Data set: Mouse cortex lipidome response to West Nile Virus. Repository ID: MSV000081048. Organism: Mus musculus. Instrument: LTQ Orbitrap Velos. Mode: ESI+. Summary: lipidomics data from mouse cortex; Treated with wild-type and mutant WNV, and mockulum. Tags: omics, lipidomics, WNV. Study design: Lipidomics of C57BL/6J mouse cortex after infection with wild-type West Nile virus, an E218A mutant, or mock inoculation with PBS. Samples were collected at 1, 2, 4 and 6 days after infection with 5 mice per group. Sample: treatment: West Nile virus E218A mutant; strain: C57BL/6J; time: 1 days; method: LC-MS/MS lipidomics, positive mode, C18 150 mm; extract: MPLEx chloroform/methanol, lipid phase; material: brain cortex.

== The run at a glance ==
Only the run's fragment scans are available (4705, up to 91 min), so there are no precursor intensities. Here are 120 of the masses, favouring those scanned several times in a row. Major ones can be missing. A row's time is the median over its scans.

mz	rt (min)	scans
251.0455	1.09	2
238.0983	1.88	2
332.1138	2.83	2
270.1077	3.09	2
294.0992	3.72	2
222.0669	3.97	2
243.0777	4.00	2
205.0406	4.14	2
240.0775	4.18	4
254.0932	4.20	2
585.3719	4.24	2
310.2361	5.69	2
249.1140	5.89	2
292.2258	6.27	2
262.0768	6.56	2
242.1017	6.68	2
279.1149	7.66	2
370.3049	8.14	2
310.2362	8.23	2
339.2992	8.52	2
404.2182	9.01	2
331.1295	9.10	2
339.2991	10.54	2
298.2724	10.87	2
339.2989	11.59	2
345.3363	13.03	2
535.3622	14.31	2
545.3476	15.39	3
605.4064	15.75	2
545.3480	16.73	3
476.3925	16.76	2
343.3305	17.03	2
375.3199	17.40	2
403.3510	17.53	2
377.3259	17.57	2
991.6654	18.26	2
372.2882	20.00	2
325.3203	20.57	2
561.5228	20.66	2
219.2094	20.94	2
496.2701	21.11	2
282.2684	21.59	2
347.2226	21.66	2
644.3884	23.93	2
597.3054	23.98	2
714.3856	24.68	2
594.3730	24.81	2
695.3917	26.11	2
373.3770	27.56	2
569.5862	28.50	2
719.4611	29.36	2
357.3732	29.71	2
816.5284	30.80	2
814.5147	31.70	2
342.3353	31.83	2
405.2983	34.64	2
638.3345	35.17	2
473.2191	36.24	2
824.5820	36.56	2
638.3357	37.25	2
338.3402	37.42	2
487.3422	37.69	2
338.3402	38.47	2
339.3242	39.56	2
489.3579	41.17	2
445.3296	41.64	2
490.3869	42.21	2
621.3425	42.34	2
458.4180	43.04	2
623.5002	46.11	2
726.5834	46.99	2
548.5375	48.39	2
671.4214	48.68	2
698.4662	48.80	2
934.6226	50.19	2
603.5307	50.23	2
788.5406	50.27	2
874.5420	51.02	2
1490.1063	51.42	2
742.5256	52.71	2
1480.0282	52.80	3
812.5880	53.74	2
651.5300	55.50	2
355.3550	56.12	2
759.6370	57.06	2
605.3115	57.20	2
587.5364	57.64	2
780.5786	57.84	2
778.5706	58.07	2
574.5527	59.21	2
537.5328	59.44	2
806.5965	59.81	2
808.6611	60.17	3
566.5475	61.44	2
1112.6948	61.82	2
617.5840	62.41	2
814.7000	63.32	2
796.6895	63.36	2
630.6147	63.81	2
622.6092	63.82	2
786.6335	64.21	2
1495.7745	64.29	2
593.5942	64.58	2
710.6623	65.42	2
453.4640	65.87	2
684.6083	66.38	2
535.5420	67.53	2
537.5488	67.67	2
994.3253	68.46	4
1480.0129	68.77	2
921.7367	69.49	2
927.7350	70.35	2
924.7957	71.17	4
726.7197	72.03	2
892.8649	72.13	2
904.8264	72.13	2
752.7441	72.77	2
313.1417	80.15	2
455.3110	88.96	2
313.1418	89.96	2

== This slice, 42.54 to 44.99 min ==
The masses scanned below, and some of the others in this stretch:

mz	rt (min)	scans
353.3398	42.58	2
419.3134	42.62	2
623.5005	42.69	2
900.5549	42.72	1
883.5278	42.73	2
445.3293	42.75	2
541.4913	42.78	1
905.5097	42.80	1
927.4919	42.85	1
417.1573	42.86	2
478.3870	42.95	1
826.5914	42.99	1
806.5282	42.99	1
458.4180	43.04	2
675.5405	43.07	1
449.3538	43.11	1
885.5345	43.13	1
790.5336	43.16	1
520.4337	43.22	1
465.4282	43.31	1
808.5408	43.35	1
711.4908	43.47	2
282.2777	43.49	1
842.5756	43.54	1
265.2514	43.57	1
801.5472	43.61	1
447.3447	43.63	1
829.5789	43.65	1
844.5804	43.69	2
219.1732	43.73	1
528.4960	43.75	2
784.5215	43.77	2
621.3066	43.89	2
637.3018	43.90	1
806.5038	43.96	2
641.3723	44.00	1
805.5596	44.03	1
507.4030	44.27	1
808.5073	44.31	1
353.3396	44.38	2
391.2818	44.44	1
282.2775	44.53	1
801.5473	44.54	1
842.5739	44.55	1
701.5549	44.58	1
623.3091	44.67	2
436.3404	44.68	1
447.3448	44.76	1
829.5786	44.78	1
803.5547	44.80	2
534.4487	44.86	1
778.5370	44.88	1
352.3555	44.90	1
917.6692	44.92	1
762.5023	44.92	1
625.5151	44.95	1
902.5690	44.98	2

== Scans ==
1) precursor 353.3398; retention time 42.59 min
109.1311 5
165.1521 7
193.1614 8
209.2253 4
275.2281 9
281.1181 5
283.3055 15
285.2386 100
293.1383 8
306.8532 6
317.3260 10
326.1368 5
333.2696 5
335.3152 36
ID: The ion is C23H45O2+. A better scan would help confirm this. Much of the strong signal is not assigned to this ion.

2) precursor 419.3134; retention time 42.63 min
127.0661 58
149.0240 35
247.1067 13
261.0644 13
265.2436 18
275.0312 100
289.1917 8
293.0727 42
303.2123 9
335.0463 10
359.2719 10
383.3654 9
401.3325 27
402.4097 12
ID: The ion is C26H43O4+. A better scan would help confirm this. Much of the strong signal is not assigned to this ion.

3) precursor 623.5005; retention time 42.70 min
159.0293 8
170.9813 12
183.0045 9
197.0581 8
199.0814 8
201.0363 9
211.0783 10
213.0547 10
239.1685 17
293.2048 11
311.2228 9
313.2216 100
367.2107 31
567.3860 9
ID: The ion is C41H67O4+. A better scan would help confirm this. Much of the strong signal is not assigned to this ion.

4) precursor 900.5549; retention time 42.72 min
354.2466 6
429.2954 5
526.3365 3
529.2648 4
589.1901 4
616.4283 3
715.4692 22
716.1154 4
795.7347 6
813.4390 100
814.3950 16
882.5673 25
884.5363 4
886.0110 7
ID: The ion is C47H83NO13P+. This ion alone may not settle the call.

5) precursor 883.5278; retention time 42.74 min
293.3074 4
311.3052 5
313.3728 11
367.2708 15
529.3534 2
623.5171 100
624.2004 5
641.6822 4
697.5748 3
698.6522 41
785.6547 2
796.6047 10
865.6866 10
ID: Tentatively the lipid PI 38:6 (C47H79O13P, [M+H]+). A better scan would help confirm this.

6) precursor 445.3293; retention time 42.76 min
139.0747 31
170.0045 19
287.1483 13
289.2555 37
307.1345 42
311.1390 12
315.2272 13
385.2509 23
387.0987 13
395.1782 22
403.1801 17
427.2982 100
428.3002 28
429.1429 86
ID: Ion formula probably C28H45O4+. A better scan would help confirm this. Much of the strong signal is not assigned to this ion.

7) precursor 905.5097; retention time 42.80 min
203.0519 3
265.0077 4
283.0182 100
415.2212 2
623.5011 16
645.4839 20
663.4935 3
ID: Appears at about the same time as scan 5, and together they fit one molecule, C47H79O13P, as [M+H]+ there and [M+Na]+ here. [M+Na]+ of PI 38:6, C47H79O13P.
Assigned peaks: 265.0077 C6H11NaO8P+; 283.0182 C6H13NaO9P+

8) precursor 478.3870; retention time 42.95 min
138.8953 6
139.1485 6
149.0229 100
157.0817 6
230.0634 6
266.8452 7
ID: Ion formula probably C29H52NO4+.
Assigned peaks: 139.1485 C10H19+; 149.0229 C8H5O3+

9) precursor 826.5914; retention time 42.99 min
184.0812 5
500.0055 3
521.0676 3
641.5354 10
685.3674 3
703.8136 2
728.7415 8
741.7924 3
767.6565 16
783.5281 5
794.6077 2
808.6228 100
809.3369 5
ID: The ion is C46H85NO9P+. A better scan would help confirm this. Much of the strong signal is not assigned to this ion.

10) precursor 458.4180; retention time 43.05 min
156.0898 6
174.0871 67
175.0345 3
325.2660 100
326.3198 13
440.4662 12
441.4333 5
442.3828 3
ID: The ion is C27H56NO4+. A better scan would help confirm this.

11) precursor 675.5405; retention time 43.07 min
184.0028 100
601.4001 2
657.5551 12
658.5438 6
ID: Ion formula probably C37H76N2O6P+.

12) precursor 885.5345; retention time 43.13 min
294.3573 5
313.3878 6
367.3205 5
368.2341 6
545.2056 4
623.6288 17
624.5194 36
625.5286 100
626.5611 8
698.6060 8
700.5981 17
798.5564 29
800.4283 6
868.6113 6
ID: Probably PI 38:6, C47H79O13P, as [M+H]+. What was isolated is the M+2 isotope of that ion.

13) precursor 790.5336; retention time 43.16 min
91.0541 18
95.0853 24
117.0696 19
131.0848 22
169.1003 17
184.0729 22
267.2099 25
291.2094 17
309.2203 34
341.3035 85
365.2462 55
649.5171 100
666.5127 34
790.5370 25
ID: Ion formula probably C45H77NO8P+.
Assigned peaks: 91.0541 C7H7+; 95.0853 C7H11+; 117.0696 C9H9+; 131.0848 C10H11+; 169.1003 C13H13+; 184.0729 C5H15NO4P+; 267.2099 C20H27+; 291.2094 C22H27+; 309.2203 C22H29O+; 341.3035 C21H41O3+; 365.2462 C25H33O2+; 649.5171 C43H69O4+; 666.5127 C43H71O3P+•; 790.5370 C45H77NO8P+ (precursor)

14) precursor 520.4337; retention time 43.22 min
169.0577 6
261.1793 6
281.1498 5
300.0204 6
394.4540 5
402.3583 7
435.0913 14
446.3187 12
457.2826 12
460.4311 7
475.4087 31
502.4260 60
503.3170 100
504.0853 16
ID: Ion formula probably C32H58NO4+. Much of the strong signal is not assigned to this ion.

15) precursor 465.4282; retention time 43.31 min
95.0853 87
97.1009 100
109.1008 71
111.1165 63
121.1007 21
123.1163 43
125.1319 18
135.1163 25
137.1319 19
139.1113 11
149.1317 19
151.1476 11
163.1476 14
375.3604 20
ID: Ion formula probably C30H57O3+.
Assigned peaks: 95.0853 C7H11+; 97.1009 C7H13+; 109.1008 C8H13+; 111.1165 C8H15+; 121.1007 C9H13+; 123.1163 C9H15+; 125.1319 C9H17+; 135.1163 C10H15+; 137.1319 C10H17+; 139.1113 C9H15O+; 149.1317 C11H17+; 151.1476 C11H19+; 163.1476 C12H19+; 375.3604 C26H47O+ (loss of C4H10O2)

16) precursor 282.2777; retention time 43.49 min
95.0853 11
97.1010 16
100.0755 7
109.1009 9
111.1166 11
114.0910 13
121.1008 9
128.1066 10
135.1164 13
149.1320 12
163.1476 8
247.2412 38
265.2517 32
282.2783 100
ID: Tentatively the lipid FA 18:1 amide (C18H35NO, [M+H]+).
Assigned peaks: 95.0853 C7H11+; 97.1010 C7H13+; 100.0755 C5H10NO+; 109.1009 C8H13+; 111.1166 C8H15+; 114.0910 C6H12NO+; 121.1008 C9H13+; 128.1066 C7H14NO+; 135.1164 C10H15+; 149.1320 C11H17+; 247.2412 C18H31+ (loss of H2O + NH3); 265.2517 C18H33O+ (loss of NH3); 282.2783 C18H36NO+ (precursor)

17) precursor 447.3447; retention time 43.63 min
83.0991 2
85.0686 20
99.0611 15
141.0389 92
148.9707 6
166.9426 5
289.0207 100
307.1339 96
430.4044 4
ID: Ion formula probably C28H47O4+. A better scan would help confirm this. Much of the strong signal is not assigned to this ion.

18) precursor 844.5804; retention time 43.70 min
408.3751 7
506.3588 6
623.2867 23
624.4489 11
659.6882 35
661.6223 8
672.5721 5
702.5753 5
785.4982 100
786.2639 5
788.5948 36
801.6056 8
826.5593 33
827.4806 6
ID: Ion formula probably C49H83NO8P+. A better scan would help confirm this.

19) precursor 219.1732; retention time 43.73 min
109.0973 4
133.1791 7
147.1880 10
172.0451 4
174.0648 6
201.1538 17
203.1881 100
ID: Ion formula probably C15H23O+. Much of the strong signal is not assigned to this ion.

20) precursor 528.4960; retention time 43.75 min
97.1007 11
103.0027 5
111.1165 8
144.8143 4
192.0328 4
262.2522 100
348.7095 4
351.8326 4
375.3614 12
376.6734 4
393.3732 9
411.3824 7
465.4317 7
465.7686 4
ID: The ion is C32H66NO4+. A better scan would help confirm this.
Assigned peaks: 97.1007 C7H13+; 103.0027 C3H3O4+; 111.1165 C8H15+; 262.2522 C18H32N+; 411.3824 C26H51O3+

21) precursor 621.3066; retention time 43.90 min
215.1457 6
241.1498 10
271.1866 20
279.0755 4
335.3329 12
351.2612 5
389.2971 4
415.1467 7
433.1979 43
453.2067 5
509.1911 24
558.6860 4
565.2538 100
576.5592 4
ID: The ion is C33H51O7P2+. A better scan would help confirm this.

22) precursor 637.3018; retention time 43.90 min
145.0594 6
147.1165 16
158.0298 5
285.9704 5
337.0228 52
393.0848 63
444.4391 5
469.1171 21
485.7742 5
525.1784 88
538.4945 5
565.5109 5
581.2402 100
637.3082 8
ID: Losses from the precursor: C4H8 to 581.2402. Low-mass fragments fit 147.1165 C11H15+.

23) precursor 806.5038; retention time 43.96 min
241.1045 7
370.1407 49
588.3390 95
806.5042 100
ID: Likely formula C48H69N3O6 ([M+Na]+, ion C48H69N3NaO6+). Class: Benzene and substituted derivatives. A better scan would help confirm this.
Assigned peaks: 241.1045 C10H18NaO5+; 370.1407 C22H21NNaO3+; 806.5042 C48H69N3NaO6+ (precursor)

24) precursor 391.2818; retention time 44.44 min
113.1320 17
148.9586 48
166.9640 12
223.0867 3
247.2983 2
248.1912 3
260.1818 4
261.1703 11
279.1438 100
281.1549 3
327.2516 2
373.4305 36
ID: Ion formula probably C24H39O4+. A better scan would help confirm this. Much of the strong signal is not assigned to this ion.

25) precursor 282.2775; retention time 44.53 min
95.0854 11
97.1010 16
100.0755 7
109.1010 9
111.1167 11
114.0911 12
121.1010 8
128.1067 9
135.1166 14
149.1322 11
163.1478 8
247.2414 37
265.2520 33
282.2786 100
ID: Tentatively the lipid FA 18:1 amide (C18H35NO, [M+H]+).
Assigned peaks: 95.0854 C7H11+; 97.1010 C7H13+; 100.0755 C5H10NO+; 109.1010 C8H13+; 111.1167 C8H15+; 114.0911 C6H12NO+; 121.1010 C9H13+; 128.1067 C7H14NO+; 135.1166 C10H15+; 149.1322 C11H17+; 247.2414 C18H31+ (loss of H2O + NH3); 265.2520 C18H33O+ (loss of NH3); 282.2786 C18H36NO+ (precursor)

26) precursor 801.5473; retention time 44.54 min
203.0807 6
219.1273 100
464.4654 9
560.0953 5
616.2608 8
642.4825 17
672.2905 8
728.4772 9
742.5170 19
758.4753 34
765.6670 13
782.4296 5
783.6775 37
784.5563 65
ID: Ion formula probably C48H73N4O6+. A better scan would help confirm this.

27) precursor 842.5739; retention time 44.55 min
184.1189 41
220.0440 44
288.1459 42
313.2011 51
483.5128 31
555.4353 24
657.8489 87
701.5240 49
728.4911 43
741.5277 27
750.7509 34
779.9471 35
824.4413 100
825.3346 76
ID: Ion formula probably C50H76N5O6+. This ion alone may not settle the call.
Assigned peaks: 184.1189 C7H14N5O+; 220.0440 C5H8N4O6+•; 483.5128 C32H67O2+; 555.4353 C31H59N2O6+; 701.5240 C45H69N2O4+; 728.4911 C47H62N5O2+; 741.5277 C46H69N4O4+

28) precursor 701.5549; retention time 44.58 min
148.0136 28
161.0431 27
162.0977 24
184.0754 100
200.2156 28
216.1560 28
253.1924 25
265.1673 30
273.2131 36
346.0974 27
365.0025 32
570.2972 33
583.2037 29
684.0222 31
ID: Probably SM 34:2;O2, C39H77N2O6P, as [M+H]+.

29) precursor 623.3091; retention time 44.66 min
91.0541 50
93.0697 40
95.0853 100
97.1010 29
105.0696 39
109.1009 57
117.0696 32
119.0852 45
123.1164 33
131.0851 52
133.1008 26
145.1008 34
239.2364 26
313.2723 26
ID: Formula candidates: C25H51O17+, score 0.47. Low-mass fragments fit 145.1008 C11H13+, 133.1008 C10H13+, 131.0851 C10H11+, 123.1164 C9H15+, 119.0852 C9H11+, 117.0696 C9H9+, 109.1009 C8H13+, 105.0696 C8H9+, 97.1010 C7H13+, 95.0853 C7H11+, 93.0697 C7H9+, 91.0541 C7H7+. Possible markers: 91.0541 (benzyl or tropylium).

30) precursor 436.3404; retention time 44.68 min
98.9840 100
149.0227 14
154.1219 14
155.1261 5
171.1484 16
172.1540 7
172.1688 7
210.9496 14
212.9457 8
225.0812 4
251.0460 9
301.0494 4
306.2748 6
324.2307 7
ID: Ion formula probably C26H46NO4+. A better scan would help confirm this. Much of the strong signal is not assigned to this ion.

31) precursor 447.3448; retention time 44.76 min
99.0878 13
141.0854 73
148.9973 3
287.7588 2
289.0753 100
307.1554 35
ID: Ion formula probably C28H47O4+. A better scan would help confirm this. Much of the strong signal is not assigned to this ion.

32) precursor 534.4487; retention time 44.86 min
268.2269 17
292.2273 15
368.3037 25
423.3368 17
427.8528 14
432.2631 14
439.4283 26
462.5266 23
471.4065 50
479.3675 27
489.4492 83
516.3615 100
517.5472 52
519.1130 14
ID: Ion formula probably C33H60NO4+. A better scan would help confirm this.

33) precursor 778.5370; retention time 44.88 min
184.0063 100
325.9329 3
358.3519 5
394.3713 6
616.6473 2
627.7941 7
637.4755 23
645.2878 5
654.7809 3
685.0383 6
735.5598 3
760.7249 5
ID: Ion formula probably C44H77NO8P+. A better scan would help confirm this.

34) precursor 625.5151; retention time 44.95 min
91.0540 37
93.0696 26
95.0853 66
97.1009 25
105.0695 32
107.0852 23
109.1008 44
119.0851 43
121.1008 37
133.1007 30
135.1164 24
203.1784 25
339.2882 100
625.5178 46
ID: The ion is C41H69O4+. Class: Glycerolipids.
Assigned peaks: 91.0540 C7H7+; 93.0696 C7H9+; 95.0853 C7H11+; 97.1009 C7H13+; 105.0695 C8H9+; 107.0852 C8H11+; 109.1008 C8H13+; 119.0851 C9H11+; 121.1008 C9H13+; 133.1007 C10H13+; 135.1164 C10H15+; 203.1784 C15H23+; 339.2882 C21H39O3+; 625.5178 C41H69O4+ (precursor)

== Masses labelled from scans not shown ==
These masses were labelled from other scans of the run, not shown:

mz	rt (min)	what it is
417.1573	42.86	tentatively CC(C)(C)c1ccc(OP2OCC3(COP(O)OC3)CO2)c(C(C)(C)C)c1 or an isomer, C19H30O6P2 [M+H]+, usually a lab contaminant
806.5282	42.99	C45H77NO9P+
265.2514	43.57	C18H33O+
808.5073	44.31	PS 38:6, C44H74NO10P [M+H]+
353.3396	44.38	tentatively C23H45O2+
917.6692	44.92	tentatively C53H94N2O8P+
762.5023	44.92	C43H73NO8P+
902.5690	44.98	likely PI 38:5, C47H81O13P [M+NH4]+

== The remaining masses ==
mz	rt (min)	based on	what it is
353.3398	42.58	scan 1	probably C23H45O2+ (the spectrum may be mixed)
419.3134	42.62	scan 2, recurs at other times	probably C26H43O4+ (the spectrum may be mixed) (perhaps background, or a peak's tail)
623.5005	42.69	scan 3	probably C41H67O4+ (the spectrum may be mixed)
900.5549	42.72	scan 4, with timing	probably [M+NH4]+ of the molecule that gives 905.5097 (PI 38:6)
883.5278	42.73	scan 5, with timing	probably [M+H]+ of the molecule that gives 905.5097 (PI 38:6)
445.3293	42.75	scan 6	tentatively C28H45O4+ (the spectrum may be mixed)
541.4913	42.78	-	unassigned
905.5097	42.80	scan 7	PI 38:6, C47H79O13P [M+Na]+
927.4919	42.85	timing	probably [M+2Na-H]+ of the molecule that gives 905.5097 (PI 38:6)
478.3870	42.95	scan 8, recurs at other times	tentatively C29H52NO4+ (perhaps background, or a peak's tail)
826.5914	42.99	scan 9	probably C46H85NO9P+ (the spectrum may be mixed)
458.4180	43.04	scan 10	probably C27H56NO4+
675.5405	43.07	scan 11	tentatively C37H76N2O6P+
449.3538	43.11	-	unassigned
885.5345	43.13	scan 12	perhaps an isotope peak of C47H80O13P+
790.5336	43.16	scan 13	tentatively C45H77NO8P+
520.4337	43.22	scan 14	tentatively C32H58NO4+ (the spectrum may be mixed)
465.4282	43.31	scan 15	tentatively C30H57O3+
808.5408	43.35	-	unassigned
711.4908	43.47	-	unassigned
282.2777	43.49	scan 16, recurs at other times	tentatively FA 18:1 amide, C18H35NO [M+H]+, usually a lab contaminant (perhaps background, or a peak's tail)
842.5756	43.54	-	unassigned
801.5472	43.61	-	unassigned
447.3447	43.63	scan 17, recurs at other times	tentatively C28H47O4+ (the spectrum may be mixed) (perhaps background, or a peak's tail)
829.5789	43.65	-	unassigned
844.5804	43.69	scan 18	tentatively C49H83NO8P+
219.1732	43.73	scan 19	tentatively C15H23O+ (the spectrum may be mixed)
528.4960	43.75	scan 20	probably C32H66NO4+
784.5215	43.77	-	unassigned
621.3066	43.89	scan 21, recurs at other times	probably C33H51O7P2+ (perhaps background, or a peak's tail)
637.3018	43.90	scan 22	unassigned
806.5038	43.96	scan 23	probably C48H69N3O6 [M+Na]+
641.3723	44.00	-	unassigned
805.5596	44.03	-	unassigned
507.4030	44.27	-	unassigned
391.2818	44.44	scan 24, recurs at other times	tentatively C24H39O4+ (the spectrum may be mixed) (perhaps background, or a peak's tail)
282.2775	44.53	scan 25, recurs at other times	tentatively FA 18:1 amide, C18H35NO [M+H]+, usually a lab contaminant (perhaps background, or a peak's tail)
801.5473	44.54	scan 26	tentatively C48H73N4O6+
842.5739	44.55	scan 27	tentatively C50H76N5O6+
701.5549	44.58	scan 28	likely SM 34:2;O2, C39H77N2O6P [M+H]+
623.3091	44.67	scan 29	unassigned
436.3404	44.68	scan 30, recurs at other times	tentatively C26H46NO4+ (the spectrum may be mixed) (perhaps background, or a peak's tail)
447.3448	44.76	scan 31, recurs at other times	tentatively C28H47O4+ (the spectrum may be mixed) (perhaps background, or a peak's tail)
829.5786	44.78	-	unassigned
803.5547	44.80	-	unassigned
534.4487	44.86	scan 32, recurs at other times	tentatively C33H60NO4+ (perhaps background, or a peak's tail)
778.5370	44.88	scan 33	tentatively C44H77NO8P+
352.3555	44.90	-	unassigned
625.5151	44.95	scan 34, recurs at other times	C41H69O4+ (perhaps background, or a peak's tail)

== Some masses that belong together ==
- At 42.80 min, 4 masses probably come from one molecule, PI 38:6 (C47H79O13P): 905.5097 [M+Na]+, 883.5278 [M+H]+, 900.5549 [M+NH4]+ and 927.4919 [M+2Na-H]+.